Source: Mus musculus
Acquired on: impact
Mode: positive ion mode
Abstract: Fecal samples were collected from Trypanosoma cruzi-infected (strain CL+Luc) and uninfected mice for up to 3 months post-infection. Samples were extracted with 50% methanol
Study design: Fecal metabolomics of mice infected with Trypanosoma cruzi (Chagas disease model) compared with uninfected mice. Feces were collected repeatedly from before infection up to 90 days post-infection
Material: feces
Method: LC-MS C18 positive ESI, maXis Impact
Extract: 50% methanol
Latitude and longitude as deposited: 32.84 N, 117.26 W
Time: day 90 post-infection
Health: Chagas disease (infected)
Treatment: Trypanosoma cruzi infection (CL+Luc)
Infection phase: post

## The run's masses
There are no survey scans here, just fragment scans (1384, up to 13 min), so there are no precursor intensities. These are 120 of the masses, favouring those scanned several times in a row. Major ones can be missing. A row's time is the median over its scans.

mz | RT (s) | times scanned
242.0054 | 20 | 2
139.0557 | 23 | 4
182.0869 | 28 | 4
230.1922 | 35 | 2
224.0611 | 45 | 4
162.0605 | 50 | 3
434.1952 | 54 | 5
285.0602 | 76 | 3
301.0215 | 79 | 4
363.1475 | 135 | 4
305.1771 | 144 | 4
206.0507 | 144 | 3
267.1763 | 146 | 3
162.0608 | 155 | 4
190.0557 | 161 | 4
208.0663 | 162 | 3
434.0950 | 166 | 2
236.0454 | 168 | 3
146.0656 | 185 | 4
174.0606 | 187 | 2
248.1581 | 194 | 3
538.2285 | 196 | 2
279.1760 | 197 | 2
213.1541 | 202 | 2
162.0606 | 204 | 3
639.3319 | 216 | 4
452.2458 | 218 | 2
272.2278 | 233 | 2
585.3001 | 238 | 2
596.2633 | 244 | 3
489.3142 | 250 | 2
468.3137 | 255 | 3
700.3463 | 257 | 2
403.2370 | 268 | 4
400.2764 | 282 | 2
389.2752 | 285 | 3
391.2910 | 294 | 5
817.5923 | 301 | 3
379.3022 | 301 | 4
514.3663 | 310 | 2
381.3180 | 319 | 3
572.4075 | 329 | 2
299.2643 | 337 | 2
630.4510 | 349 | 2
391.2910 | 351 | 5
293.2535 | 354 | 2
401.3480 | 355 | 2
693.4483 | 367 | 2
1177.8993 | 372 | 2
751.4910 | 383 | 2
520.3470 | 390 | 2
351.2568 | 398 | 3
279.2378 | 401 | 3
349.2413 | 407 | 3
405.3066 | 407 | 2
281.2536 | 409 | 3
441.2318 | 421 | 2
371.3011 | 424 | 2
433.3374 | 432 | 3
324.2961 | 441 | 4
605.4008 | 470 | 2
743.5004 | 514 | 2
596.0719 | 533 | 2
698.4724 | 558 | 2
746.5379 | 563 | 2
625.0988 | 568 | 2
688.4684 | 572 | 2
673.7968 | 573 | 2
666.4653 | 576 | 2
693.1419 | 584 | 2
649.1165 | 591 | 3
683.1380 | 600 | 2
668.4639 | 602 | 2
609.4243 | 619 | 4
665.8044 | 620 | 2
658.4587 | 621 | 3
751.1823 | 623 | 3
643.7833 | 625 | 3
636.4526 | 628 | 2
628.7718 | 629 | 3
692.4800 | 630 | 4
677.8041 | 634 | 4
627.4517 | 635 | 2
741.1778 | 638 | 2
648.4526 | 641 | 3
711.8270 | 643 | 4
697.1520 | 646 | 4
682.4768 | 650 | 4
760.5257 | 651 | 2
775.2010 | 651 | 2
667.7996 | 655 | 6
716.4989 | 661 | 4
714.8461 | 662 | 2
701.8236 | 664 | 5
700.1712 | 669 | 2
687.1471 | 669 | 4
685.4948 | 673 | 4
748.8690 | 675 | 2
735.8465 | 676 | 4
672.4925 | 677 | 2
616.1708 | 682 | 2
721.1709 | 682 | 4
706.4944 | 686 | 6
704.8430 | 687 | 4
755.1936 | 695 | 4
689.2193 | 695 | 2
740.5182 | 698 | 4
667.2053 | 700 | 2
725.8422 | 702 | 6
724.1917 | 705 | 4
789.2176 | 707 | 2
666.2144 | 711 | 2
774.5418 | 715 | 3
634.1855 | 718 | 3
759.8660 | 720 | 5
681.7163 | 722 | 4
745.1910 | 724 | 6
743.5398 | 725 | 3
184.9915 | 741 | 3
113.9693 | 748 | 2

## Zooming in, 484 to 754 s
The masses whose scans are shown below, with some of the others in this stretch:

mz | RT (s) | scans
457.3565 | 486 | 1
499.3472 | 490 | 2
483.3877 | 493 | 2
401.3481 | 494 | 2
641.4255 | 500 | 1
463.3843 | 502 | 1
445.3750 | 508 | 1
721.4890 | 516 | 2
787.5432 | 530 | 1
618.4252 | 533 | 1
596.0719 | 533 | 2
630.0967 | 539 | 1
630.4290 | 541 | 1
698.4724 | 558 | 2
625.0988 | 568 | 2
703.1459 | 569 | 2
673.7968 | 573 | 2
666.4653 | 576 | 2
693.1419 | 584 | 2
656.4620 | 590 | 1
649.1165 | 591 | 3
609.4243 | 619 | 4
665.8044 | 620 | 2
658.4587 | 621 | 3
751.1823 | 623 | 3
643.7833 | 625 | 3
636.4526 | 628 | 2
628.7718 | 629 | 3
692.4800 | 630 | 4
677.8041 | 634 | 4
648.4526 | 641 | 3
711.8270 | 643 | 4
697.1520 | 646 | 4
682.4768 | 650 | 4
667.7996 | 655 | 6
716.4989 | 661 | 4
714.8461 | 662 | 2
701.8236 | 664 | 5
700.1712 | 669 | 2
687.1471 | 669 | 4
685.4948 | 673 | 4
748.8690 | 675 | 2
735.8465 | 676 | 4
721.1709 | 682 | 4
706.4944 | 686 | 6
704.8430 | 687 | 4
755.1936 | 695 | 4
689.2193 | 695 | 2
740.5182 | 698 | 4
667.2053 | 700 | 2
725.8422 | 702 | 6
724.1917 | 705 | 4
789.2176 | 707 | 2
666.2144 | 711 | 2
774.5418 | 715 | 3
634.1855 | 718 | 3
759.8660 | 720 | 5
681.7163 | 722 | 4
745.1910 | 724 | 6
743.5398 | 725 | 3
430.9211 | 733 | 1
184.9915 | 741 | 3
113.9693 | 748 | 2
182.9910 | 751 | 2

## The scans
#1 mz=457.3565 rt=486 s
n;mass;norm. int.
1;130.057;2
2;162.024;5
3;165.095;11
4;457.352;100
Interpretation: Tentative composition C26H49O6+. A better scan would help confirm this.

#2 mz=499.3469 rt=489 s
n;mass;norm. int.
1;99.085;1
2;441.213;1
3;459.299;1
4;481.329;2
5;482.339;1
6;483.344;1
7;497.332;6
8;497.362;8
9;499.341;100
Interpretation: Tentative composition C29H48NaO5+. A better scan would help confirm this.

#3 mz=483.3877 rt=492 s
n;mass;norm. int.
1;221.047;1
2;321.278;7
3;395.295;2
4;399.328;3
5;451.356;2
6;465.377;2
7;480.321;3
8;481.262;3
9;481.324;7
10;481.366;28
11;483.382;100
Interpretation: Tentative composition C30H52NaO3+. A better scan would help confirm this.

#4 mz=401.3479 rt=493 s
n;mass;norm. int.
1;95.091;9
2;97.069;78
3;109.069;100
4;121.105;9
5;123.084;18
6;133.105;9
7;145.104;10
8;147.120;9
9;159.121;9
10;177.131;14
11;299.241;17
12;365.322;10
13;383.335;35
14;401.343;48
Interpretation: C27H45O2+; most likely C27H44O2 as [M+H]+. No structure assigned. Some main peaks are unassigned, so the spectrum may be mixed.

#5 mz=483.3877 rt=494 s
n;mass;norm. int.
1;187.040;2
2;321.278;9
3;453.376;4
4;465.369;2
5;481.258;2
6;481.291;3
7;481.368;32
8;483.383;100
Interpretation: Neutral losses: CH2O to 453.376. Tentative composition C30H52NaO3+. A better scan would help confirm this.

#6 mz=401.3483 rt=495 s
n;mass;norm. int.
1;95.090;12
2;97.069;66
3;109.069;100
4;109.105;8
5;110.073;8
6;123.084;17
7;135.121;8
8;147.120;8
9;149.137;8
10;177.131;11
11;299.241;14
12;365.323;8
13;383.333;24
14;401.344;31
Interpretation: C27H45O2+; most likely C27H44O2 as [M+H]+. No structure assigned. Some main peaks are unassigned, so the spectrum may be mixed.

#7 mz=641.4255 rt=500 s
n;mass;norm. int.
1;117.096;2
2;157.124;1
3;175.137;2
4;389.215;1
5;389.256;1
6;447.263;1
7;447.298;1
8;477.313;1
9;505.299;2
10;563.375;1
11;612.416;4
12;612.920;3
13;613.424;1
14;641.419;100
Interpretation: Neutral losses: C6H6 to 563.375.

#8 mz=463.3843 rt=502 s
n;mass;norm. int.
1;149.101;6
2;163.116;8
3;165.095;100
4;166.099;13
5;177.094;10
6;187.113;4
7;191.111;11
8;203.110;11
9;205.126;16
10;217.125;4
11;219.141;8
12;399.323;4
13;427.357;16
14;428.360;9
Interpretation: Tentative composition C29H51O4+. Another ion of the same compound would help confirm this. Some main peaks are unassigned, so the spectrum may be mixed.

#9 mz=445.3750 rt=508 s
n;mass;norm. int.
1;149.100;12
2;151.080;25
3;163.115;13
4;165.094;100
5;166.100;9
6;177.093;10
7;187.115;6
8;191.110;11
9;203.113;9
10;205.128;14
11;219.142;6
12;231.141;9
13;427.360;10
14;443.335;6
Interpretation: Formula candidates: C26H53O3S+, score 0.15.

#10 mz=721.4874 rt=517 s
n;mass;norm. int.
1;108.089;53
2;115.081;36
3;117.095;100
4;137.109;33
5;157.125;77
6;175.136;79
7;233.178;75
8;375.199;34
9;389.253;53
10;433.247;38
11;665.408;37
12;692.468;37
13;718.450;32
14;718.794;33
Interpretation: Unassigned.

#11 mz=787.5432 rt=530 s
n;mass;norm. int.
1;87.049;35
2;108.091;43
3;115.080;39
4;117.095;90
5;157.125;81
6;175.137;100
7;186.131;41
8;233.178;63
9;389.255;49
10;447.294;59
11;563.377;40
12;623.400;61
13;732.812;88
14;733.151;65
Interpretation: Unassigned.

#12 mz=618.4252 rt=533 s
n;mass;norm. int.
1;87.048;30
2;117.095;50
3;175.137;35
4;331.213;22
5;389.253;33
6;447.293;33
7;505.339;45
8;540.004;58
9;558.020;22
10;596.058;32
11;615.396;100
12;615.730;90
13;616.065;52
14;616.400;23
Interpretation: Tentative composition C32H60NO10+. This spectrum alone may not be enough to confirm it. Some main peaks are unassigned, so the spectrum may be mixed.

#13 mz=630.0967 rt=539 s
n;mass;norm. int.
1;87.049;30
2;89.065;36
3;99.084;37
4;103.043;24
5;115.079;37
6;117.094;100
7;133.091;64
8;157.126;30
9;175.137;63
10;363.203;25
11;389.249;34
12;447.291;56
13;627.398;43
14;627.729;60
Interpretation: Likely siloxane background ion. A better scan would help confirm this. Estimated probability 0.91.

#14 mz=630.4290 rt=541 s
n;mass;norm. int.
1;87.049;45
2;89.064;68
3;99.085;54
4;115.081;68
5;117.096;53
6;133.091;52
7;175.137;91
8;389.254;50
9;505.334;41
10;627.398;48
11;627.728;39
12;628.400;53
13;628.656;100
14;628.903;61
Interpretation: Likely siloxane background ion. A better scan would help confirm this. Estimated probability 0.93.

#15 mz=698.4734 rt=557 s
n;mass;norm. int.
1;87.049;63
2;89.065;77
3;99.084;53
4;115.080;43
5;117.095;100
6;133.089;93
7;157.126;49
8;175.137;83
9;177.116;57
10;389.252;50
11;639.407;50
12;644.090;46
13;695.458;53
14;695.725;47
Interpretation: Tentative composition C34H68NO13+. This spectrum alone may not be enough to confirm it.

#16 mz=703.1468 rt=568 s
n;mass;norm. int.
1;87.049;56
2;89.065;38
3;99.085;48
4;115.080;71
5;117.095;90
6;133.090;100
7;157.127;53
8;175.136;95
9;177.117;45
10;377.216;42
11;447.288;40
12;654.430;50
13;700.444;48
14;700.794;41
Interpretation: Likely siloxane background ion. A better scan would help confirm this. Estimated probability 0.93.

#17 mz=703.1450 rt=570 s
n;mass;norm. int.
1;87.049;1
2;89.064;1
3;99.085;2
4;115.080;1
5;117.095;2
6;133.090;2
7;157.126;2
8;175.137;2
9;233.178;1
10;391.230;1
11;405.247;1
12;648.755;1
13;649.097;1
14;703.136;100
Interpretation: Likely siloxane background ion. A better scan would help confirm this. Estimated probability 0.93.

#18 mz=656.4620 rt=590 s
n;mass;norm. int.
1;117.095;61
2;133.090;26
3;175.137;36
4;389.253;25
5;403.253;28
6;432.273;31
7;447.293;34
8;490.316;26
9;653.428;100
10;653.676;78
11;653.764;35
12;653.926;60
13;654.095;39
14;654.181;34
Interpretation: Tentative composition C32H66NO12+. This spectrum alone may not be enough to confirm it. Some main peaks are unassigned, so the spectrum may be mixed.

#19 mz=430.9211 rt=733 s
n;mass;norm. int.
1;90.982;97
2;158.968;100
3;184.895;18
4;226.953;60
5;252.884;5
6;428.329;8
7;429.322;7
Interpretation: Likely inorganic or metal-containing ion. Estimated probability 0.80.

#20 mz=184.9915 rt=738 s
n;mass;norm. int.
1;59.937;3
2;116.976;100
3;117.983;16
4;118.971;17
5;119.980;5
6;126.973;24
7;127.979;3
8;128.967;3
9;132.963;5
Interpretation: Likely inorganic or metal-containing ion. Estimated probability 0.80.

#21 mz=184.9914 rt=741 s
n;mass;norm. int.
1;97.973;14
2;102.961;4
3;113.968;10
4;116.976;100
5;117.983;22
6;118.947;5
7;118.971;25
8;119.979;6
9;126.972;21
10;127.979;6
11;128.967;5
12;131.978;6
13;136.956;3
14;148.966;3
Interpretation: Likely inorganic or metal-containing ion. Estimated probability 0.80.

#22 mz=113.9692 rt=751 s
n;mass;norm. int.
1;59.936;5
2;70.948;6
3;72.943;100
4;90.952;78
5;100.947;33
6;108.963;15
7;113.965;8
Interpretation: Likely inorganic or metal-containing ion. A better scan would help confirm this. Estimated probability 0.55.

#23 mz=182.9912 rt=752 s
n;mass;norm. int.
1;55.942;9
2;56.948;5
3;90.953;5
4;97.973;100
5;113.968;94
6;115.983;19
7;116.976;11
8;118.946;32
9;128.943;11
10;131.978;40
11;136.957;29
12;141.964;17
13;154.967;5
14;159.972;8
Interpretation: Likely inorganic or metal-containing ion. Estimated probability 0.80.

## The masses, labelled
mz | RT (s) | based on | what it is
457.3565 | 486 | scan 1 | tentatively C26H49O6+
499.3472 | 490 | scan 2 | tentatively C29H48NaO5+
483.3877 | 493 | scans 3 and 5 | tentatively C30H52NaO3+
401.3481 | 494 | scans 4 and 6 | probably C27H44O2 [M+H]+ (the spectrum may be mixed)
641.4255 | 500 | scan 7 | unlabelled
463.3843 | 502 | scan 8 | tentatively C29H51O4+ (the spectrum may be mixed)
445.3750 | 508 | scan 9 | unlabelled
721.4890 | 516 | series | probably an ethoxylated polymer, one of a series with steps of C2H4O
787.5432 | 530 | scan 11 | unlabelled
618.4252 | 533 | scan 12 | tentatively C32H60NO10+ (the spectrum may be mixed)
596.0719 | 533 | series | probably an ethoxylated polymer, one of a series with steps of C2H4O
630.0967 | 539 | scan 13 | probably a siloxane background ion, in a PEG-type series, so probably a contaminant
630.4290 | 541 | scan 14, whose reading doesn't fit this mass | unlabelled
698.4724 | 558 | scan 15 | tentatively C34H68NO13+, in a PEG-type series, so probably a contaminant
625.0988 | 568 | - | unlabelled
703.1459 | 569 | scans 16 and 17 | probably a siloxane background ion
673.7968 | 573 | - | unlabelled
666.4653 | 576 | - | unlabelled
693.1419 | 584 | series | probably an ethoxylated polymer, one of a series with steps of C2H4O
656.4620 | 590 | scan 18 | tentatively C32H66NO12+ (the spectrum may be mixed), in a PEG-type series, so probably a contaminant
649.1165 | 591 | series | probably an ethoxylated polymer, one of a series with steps of C2H4O
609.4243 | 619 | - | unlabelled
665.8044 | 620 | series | probably an ethoxylated polymer, one of a series with steps of C2H4O
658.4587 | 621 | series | probably an ethoxylated polymer, one of a series with steps of C2H4O
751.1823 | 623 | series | probably an ethoxylated polymer, one of a series with steps of C2H4O
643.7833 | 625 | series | probably an ethoxylated polymer, one of a series with steps of C2H4O
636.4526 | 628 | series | probably an ethoxylated polymer, one of a series with steps of C2H4O
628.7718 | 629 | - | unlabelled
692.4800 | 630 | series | probably an ethoxylated polymer, one of a series with steps of C2H4O
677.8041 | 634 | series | probably an ethoxylated polymer, one of a series with steps of C2H4O
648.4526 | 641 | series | probably an ethoxylated polymer, one of a series with steps of C2H4O
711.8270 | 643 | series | probably an ethoxylated polymer, one of a series with steps of C2H4O
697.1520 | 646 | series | probably an ethoxylated polymer, one of a series with steps of C2H4O
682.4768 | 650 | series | probably an ethoxylated polymer, one of a series with steps of C2H4O
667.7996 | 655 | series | probably an ethoxylated polymer, one of a series with steps of C2H4O
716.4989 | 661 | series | probably an ethoxylated polymer, one of a series with steps of C2H4O
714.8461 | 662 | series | probably an ethoxylated polymer, one of a series with steps of C2H4O
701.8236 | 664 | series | probably an ethoxylated polymer, one of a series with steps of C2H4O
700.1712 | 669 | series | probably an ethoxylated polymer, one of a series with steps of C2H4O
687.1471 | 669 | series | probably an ethoxylated polymer, one of a series with steps of C2H4O
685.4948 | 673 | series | probably an ethoxylated polymer, one of a series with steps of C2H4O
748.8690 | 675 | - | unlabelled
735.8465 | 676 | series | probably an ethoxylated polymer, one of a series with steps of C2H4O
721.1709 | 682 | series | probably an ethoxylated polymer, one of a series with steps of C2H4O
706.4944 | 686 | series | probably an ethoxylated polymer, one of a series with steps of C2H4O
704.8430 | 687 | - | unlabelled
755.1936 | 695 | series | probably an ethoxylated polymer, one of a series with steps of C2H4O
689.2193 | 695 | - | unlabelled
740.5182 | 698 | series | probably an ethoxylated polymer, one of a series with steps of C2H4O
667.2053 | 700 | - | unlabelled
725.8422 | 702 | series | probably an ethoxylated polymer, one of a series with steps of C2H4O
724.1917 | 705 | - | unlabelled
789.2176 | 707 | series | probably an ethoxylated polymer, one of a series with steps of C2H4O
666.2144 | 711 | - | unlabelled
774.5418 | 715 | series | probably an ethoxylated polymer, one of a series with steps of C2H4O
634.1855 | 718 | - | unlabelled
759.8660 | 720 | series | probably an ethoxylated polymer, one of a series with steps of C2H4O
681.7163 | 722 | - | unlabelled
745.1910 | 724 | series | probably an ethoxylated polymer, one of a series with steps of C2H4O
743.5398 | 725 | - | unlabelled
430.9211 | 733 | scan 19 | probably an inorganic or metal-containing ion
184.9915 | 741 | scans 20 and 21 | probably an inorganic or metal-containing ion
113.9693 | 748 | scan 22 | probably an inorganic or metal-containing ion
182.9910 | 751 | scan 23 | probably an inorganic or metal-containing ion